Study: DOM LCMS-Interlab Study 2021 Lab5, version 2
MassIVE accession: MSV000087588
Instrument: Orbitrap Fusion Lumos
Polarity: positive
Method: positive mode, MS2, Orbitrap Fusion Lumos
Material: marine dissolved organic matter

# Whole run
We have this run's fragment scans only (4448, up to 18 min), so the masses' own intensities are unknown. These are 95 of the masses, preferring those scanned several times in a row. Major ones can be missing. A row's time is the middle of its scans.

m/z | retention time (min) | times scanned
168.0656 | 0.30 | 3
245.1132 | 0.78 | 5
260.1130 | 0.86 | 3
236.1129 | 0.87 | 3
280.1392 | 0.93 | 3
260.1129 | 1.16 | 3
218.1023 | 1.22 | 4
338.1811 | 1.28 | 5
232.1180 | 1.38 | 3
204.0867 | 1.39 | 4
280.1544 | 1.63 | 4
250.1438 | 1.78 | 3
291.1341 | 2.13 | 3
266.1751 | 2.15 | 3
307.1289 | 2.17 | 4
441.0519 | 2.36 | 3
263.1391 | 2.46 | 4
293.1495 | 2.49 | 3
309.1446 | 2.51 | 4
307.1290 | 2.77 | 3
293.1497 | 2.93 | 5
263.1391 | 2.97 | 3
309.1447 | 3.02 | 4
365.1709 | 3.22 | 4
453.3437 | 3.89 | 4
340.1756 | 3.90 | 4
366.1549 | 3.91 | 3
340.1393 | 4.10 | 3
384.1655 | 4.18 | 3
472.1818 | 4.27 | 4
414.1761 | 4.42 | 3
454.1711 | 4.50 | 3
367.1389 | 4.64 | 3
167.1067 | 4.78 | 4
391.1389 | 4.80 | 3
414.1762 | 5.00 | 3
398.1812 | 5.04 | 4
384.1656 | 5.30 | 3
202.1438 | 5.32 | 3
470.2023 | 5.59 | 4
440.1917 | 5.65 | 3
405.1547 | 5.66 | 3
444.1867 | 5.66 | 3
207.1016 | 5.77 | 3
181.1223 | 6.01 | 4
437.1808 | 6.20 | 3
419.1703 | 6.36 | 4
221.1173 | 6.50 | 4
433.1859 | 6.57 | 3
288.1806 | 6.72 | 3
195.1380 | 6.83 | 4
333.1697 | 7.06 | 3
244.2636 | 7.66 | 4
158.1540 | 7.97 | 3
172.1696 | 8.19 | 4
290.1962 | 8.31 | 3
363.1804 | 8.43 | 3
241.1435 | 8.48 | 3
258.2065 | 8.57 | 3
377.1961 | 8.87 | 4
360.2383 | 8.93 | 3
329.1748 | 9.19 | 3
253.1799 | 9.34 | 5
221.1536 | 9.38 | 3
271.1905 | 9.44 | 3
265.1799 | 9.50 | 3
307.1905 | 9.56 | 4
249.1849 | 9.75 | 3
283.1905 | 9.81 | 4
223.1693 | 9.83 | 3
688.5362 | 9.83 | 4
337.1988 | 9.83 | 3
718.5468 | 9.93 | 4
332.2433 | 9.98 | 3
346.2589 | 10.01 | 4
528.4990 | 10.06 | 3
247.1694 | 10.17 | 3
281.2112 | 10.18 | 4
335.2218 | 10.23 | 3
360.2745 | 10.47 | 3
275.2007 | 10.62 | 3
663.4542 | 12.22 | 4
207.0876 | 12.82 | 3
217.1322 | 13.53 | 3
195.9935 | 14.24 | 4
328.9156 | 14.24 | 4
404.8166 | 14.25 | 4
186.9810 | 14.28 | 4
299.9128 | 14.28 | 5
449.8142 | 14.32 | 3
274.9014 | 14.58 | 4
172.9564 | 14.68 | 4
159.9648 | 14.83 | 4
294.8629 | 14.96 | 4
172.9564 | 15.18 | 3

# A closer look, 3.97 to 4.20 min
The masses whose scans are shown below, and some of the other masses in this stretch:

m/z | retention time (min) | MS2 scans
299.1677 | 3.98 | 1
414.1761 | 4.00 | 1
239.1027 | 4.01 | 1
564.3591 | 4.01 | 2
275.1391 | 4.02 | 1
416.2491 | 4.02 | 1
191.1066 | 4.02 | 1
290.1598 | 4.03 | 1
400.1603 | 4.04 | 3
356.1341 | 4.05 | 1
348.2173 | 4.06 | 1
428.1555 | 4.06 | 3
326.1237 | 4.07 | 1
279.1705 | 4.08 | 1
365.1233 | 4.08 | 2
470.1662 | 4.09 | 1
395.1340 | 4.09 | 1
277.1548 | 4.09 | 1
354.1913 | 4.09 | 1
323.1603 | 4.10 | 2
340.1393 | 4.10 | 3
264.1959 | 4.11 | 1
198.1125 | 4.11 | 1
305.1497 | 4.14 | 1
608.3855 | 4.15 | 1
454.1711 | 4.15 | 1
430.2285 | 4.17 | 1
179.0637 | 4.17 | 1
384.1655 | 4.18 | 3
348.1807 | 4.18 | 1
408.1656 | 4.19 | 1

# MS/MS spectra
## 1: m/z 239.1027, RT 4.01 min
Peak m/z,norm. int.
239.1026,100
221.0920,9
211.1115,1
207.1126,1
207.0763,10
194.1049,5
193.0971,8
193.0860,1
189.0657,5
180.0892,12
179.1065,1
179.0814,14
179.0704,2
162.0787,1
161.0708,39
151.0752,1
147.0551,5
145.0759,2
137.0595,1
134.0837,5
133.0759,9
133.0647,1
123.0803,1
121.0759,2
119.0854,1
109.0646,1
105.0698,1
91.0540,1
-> Composition C11H15N2O4+; not identified further.

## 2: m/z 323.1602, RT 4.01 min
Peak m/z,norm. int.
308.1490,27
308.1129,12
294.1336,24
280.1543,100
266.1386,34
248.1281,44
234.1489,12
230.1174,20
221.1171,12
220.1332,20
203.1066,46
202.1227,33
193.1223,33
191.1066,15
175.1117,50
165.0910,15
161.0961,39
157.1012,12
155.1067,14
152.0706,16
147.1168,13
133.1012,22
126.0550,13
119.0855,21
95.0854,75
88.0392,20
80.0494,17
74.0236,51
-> Fragments: 280.1543 C15H22NO4+, 95.0854 C7H11+. C16H23N2O5+; most likely C16H22N2O5 as [M+H]+. No structure assigned.

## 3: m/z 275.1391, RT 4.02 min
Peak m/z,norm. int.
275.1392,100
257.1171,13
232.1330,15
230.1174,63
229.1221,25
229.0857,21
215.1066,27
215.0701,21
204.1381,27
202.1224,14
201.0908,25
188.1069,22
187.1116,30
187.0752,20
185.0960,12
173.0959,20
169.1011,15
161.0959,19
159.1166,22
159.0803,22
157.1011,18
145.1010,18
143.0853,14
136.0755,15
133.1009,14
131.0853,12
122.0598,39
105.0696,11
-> Peaks explained: 230.1174 C14H16NO2+, 187.1116 C13H15O+, 122.0598 C7H8NO+. Best ion formula, uncertain: C15H19N2O3+.

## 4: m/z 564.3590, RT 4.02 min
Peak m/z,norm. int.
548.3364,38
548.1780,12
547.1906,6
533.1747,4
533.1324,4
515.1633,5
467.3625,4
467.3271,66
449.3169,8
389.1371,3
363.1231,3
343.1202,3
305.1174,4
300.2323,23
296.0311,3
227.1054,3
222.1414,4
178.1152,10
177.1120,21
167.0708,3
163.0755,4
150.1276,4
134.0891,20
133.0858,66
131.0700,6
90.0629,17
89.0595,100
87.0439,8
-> Fragments: 300.2323 C20H30NO+, 133.0858 C6H13O3+, 89.0595 C4H9O2+. Composition C24H54NO13+; not identified further. Likely class: Organooxygen compounds.

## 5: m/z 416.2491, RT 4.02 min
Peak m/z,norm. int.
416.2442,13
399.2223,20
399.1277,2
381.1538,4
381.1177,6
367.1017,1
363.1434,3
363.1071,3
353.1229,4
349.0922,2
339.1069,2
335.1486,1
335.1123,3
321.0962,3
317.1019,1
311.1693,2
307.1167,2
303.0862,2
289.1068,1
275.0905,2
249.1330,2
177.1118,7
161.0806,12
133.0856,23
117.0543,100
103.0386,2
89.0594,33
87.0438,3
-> Fragments: 399.2223 C17H35O10+, 133.0856 C6H13O3+, 117.0543 C5H9O3+, 89.0594 C4H9O2+. [M+NH4]+ of C17H34O10; a weak lead is COC(=O)COCCOCCOCCOCCOCCOCCOCCO or something close to it. Likely class: Carboxylic acids and derivatives.
Possible structures for C17H34O10 [M+NH4]+ (probability):
  COC(=O)COCCOCCOCCOCCOCCOCCOCCO (38%)
  none of these (62%)

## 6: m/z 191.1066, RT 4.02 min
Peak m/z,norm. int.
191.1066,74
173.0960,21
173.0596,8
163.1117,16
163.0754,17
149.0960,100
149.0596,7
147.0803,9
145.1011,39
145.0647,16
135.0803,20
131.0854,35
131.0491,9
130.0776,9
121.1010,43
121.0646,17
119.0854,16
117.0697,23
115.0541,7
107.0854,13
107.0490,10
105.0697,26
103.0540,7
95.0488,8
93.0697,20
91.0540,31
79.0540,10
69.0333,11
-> Fragments: 149.0960 C10H13O+, 145.1011 C11H13+, 121.1010 C9H13+. Composition C12H15O2+; not identified further.

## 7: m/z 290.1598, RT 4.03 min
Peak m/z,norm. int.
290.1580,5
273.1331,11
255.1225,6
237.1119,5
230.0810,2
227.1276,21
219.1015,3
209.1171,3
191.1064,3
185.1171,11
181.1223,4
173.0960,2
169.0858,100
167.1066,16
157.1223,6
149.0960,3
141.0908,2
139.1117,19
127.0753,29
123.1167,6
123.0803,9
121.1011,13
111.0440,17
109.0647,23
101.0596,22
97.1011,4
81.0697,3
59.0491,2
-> Assigned product ions: 169.0858 C9H13O3+, 127.0753 C7H11O2+, 109.0647 C7H9O+. Composition C13H24NO6+; not identified further.

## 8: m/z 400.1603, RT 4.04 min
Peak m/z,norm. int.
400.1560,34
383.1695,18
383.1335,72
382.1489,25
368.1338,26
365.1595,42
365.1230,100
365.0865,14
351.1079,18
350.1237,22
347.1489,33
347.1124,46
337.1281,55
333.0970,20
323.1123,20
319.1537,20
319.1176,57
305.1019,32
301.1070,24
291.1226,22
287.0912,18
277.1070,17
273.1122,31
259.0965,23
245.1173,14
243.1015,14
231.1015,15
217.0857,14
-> Fragments: 383.1335 C18H23O9+, 365.1230 C18H21O8+, 337.1281 C17H21O7+, 319.1176 C17H19O6+. Composition C18H26NO9+; not identified further.

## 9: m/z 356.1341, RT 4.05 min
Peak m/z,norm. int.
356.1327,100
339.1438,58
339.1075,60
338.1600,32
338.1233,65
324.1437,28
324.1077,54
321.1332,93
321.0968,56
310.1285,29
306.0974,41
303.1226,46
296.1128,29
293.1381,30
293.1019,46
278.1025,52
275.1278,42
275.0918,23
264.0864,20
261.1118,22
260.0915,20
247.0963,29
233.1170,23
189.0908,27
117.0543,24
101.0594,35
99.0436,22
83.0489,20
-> C16H22NO8+; most likely C16H21NO8 as [M+H]+. No structure assigned.

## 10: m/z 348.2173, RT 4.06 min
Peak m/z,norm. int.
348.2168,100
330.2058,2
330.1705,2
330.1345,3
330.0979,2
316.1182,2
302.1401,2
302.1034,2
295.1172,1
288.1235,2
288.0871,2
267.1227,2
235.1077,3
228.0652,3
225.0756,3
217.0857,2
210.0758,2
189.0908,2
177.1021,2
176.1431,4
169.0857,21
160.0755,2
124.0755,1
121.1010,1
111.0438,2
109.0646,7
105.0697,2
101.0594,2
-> Best ion formula, uncertain: C20H30NO4+.

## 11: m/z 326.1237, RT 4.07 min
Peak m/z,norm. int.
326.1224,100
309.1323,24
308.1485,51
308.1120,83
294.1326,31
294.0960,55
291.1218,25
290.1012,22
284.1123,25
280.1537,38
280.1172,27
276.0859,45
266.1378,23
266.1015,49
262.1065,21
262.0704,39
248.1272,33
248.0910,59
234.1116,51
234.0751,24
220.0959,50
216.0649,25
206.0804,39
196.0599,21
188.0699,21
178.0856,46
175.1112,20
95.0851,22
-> Composition C15H20NO7+; not identified further.

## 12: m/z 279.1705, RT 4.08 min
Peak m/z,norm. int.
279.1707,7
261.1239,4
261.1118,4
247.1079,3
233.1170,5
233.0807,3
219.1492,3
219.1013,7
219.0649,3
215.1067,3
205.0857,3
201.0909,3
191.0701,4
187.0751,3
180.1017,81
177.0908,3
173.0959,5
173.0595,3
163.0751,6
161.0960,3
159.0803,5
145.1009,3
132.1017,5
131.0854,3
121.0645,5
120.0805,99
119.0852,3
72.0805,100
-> Assigned ions: 219.1013 C13H15O3+, 180.1017 C10H14NO2+, 120.0805 C8H10N+, 72.0805 C4H10N+. [M+H]+ of C15H22N2O3; a weak lead is COC(=O)C(Cc1ccccc1)NC(=O)C(N)C(C)C or something close to it. Likely class: Carboxylic acids and derivatives.

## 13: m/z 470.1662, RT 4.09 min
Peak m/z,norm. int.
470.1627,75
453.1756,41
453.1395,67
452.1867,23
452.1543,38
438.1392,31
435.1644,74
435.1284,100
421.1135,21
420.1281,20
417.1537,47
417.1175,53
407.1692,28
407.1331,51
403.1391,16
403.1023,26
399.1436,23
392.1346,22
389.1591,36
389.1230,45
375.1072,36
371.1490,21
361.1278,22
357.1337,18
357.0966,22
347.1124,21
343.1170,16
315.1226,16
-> Best ion formula, uncertain: C21H28NO11+.

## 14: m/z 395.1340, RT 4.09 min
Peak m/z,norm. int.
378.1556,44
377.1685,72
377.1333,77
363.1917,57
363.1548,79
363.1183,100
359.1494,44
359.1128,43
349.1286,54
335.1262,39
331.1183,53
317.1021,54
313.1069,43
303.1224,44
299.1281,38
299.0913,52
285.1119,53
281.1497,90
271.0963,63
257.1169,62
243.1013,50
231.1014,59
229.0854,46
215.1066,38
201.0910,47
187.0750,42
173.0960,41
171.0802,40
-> Best ion formula, uncertain: C19H23O9+. May be an in-source fragment.

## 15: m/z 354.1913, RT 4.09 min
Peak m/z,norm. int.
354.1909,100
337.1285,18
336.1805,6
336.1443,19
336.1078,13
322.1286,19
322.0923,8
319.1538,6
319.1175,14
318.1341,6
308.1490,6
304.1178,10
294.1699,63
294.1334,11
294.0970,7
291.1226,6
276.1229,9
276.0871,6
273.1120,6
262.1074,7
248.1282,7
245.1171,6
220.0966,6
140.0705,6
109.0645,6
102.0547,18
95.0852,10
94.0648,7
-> Best ion formula, uncertain: C18H28NO6+. This spectrum alone may not be enough to confirm it.

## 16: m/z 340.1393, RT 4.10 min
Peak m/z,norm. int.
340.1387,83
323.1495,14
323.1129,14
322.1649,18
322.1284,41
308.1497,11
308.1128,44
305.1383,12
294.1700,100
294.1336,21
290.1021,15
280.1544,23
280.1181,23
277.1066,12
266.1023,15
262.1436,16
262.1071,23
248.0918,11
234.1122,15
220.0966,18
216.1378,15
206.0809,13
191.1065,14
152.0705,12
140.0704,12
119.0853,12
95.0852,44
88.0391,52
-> Assigned product ions: 308.1128 C15H18NO6+, 88.0391 C3H6NO2+. Composition C16H22NO7+; not identified further.

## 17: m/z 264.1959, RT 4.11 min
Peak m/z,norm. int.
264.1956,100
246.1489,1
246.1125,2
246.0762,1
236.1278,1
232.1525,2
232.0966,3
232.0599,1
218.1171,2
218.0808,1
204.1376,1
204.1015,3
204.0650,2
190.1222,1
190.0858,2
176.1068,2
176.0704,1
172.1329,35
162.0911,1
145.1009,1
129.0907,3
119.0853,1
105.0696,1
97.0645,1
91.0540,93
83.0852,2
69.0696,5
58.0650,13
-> Assigned product ions: 172.1329 C9H18NO2+, 91.0540 C7H7+, 58.0650 C3H8N+. C16H26NO2+; most likely C16H26NO2 as [M]+. No structure assigned.
Possible structures (probability):
  COC(=O)CCCCC[N+](C)(C)Cc1ccccc1 as [M]+ (in silico) (21%)
  methyl 6-[benzyl(ethyl)amino]hexanoate, CCN(CCCCCC(=O)OC)Cc1ccccc1 as [M+H]+ (9%)
  none of these (70%)

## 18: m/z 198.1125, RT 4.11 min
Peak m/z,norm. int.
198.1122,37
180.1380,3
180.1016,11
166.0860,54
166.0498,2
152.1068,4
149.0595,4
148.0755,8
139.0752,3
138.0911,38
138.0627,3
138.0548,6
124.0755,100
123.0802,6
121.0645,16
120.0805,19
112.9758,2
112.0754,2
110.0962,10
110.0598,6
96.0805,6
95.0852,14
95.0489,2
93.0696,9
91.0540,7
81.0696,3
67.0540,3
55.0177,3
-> Assigned ions: 166.0860 C9H12NO2+, 124.0755 C7H10NO+. Composition C10H16NO3+; not identified further.

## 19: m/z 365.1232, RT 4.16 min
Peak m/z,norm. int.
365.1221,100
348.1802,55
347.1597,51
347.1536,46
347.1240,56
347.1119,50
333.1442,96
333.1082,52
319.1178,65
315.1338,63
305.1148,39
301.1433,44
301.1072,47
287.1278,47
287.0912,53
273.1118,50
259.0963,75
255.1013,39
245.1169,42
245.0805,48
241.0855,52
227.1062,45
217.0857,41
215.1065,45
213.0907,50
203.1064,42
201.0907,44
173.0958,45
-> Assigned ions: 347.1119 C18H19O7+, 319.1178 C17H19O6+, 287.0912 C16H15O5+, 273.1118 C16H17O4+, 259.0963 C15H15O4+, 241.0855 C15H13O3+. C18H21O8+; most likely C18H20O8 as [M+H]+. No structure assigned.

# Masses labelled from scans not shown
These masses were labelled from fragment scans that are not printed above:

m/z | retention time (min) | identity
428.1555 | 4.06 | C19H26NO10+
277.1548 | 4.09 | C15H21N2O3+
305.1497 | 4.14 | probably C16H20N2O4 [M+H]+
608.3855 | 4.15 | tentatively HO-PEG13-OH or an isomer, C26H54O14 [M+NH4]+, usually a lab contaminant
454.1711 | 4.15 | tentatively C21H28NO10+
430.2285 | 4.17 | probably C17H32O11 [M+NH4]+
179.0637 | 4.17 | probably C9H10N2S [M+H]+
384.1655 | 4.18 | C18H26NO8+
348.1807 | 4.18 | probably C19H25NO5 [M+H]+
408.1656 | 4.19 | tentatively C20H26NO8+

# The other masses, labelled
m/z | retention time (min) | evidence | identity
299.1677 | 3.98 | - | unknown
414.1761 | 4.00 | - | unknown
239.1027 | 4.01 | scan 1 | C11H15N2O4+
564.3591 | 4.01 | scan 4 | C24H54NO13+, in a PEG-type series, so probably a contaminant
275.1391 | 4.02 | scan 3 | tentatively C15H19N2O3+
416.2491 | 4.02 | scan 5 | tentatively COC(=O)COCCOCCOCCOCCOCCOCCOCCO or an isomer, C17H34O10 [M+NH4]+, usually a lab contaminant
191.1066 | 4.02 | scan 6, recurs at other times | C12H15O2+ (perhaps background, or a peak's tail)
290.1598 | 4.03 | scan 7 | C13H24NO6+
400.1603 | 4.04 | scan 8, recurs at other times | C18H26NO9+ (perhaps background, or a peak's tail)
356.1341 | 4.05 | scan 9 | probably C16H21NO8 [M+H]+
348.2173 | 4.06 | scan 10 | tentatively C20H30NO4+
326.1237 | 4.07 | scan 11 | C15H20NO7+
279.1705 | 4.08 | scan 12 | tentatively COC(=O)C(Cc1ccccc1)NC(=O)C(N)C(C)C or an isomer, C15H22N2O3 [M+H]+
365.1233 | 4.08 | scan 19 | probably C18H20O8 [M+H]+
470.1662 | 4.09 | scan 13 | tentatively C21H28NO11+
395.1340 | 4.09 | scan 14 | tentatively C19H23O9+
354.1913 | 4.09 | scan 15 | tentatively C18H28NO6+
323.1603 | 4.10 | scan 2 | probably C16H22N2O5 [M+H]+
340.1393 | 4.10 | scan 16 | C16H22NO7+
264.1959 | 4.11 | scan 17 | probably C16H26NO2 [M]+
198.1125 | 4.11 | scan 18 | C10H16NO3+